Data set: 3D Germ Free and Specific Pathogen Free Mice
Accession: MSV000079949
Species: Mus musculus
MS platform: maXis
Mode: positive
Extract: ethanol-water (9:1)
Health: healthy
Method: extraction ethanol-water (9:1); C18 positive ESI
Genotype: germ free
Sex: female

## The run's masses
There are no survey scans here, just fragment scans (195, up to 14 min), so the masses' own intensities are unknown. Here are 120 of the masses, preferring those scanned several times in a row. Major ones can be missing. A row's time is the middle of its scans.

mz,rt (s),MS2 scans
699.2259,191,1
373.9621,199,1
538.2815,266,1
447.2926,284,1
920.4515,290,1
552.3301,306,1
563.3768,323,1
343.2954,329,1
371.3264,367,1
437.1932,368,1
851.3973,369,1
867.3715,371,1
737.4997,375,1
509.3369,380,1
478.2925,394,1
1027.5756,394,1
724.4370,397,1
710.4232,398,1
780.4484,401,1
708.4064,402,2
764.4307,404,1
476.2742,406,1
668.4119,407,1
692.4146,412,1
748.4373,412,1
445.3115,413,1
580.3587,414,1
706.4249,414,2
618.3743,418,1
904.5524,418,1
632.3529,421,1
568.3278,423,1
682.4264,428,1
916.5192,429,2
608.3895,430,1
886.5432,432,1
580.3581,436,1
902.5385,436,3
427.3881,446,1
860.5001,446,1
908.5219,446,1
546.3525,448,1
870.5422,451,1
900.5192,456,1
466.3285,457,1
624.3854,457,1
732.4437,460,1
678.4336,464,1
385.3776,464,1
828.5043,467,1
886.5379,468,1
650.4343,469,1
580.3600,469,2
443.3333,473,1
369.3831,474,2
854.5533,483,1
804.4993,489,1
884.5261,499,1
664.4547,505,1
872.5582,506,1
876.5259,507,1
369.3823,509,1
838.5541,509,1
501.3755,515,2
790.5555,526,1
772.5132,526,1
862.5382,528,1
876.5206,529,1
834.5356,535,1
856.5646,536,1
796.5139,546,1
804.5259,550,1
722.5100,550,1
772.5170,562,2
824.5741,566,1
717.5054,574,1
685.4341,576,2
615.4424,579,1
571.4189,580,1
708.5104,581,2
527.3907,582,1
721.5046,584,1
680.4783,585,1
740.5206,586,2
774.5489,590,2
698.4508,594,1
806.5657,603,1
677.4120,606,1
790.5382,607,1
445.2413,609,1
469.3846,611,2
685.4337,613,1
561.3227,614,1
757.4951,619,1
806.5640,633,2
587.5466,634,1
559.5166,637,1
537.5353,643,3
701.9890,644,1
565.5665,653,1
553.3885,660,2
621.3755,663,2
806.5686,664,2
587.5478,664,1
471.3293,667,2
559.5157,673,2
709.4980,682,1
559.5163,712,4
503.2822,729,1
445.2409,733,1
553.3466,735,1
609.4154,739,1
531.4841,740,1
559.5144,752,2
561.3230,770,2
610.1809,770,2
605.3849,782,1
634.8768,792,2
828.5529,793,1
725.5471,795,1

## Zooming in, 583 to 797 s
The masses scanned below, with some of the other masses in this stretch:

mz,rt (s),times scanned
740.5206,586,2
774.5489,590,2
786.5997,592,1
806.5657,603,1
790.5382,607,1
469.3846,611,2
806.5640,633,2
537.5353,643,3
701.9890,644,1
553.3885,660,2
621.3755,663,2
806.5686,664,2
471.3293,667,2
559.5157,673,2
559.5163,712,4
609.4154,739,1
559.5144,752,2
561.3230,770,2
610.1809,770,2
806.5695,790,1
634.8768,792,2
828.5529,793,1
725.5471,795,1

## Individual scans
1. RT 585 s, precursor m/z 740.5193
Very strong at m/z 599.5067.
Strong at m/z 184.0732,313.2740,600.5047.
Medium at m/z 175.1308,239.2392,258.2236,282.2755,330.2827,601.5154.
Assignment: Composition C41H75NO8P+; not identified further. Likely class: Glycerophospholipids.
Peak formulas, by exact mass: 601.5154 C39H69O4+ (C2H6NO4P lost); 599.5067 C39H67O4+ (C2H8NO4P lost); 313.2740 C19H37O3+

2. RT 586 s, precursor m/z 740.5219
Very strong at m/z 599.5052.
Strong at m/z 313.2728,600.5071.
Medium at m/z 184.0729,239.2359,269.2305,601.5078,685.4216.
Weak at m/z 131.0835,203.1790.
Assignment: Composition C41H75NO8P+; not identified further.
Peak formulas, by exact mass: 599.5052 C39H67O4+ (C2H8NO4P lost); 313.2728 C19H37O3+; 239.2359 C16H31O+; 203.1790 C15H23+

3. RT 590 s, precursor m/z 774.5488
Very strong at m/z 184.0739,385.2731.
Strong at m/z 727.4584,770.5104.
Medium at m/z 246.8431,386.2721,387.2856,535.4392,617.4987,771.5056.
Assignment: Not annotated.

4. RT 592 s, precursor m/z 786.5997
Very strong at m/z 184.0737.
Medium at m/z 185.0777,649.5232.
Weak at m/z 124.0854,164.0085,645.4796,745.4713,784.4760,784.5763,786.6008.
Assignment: Fragments are those of a phosphatidylcholine. Mass fits PC 36:2, C44H84NO8P, as [M+H]+. Only the total of carbons and double bonds is known.
Peak formulas, by exact mass: 786.6008 precursor; 649.5232 C39H72NO4P+•

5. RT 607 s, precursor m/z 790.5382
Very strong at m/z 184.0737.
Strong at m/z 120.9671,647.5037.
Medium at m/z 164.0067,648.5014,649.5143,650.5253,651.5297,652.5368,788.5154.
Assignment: Best ion formula, uncertain: C45H77NO8P+. Likely class: Glycerophospholipids.
Peak formulas, by exact mass: 650.5253 C39H73NO4P+ (C6H4O4 lost); 648.5014 C42H66NO4+

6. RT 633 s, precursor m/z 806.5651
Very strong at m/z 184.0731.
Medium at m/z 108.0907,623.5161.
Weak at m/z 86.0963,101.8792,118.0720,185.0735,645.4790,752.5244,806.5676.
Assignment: Lipid: PC 38:6 (C46H80NO8P, [M+H]+). Sum composition; the individual chains are not resolved.
Peak formulas, by exact mass: 806.5676 precursor; 752.5244 C42H75NO8P+ (C4H6 lost); 86.0963 C5H12N+

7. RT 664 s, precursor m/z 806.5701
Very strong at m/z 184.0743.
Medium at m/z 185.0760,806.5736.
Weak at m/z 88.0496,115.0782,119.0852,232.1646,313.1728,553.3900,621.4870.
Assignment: [M+H]+ of PC 38:6, C46H80NO8P (rule-based lipid annotation).
Peak formulas, by exact mass: 806.5736 precursor; 553.3900 C35H53O5+; 119.0852 C9H11+

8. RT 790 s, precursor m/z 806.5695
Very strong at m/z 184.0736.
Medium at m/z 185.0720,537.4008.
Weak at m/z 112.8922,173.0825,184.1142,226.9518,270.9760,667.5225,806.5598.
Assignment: Level 3: PC 38:6 | C46H80NO8P | [M+H]+.
Peak formulas, by exact mass: 667.5225 C43H72O3P+ (C3H9NO5 lost)

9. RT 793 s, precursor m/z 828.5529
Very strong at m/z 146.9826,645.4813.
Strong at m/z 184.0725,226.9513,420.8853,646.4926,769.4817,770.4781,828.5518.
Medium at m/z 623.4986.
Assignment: Appears at about the same time as scan 8, and together they fit one molecule, C46H80NO8P, as [M+H]+ there and [M+Na]+ here. The ion is then C46H80NNaO8P+.

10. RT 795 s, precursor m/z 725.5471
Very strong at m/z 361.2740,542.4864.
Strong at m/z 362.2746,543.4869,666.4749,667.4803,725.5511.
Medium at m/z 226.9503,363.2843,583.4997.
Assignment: Losses from the precursor: C3H9N to 666.4749.

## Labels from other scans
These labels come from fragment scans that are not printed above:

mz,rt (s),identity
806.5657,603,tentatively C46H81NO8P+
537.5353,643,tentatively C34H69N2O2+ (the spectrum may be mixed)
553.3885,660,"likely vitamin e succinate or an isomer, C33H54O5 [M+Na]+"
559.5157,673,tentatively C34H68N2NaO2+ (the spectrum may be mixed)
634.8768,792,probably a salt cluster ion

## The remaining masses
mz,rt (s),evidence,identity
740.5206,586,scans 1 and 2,C41H75NO8P+
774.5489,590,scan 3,unknown
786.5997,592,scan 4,"PC 36:2, C44H84NO8P [M+H]+"
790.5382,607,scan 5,tentatively C45H77NO8P+
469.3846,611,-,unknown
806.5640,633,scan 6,"PC 38:6, C46H80NO8P [M+H]+"
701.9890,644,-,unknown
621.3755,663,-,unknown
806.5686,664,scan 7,"PC 38:6, C46H80NO8P [M+H]+"
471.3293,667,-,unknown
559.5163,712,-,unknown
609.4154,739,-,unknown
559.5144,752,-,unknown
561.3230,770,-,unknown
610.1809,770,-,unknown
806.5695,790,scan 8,"PC 38:6, C46H80NO8P [M+H]+"
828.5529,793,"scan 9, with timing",probably [M+Na]+ of the molecule that gives 806.5695 (PC 38:6)
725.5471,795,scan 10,unknown

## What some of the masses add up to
- At 790 s, 2 masses probably come from one molecule, PC 38:6 (C46H80NO8P): 806.5695 [M+H]+ and 828.5529 [M+Na]+.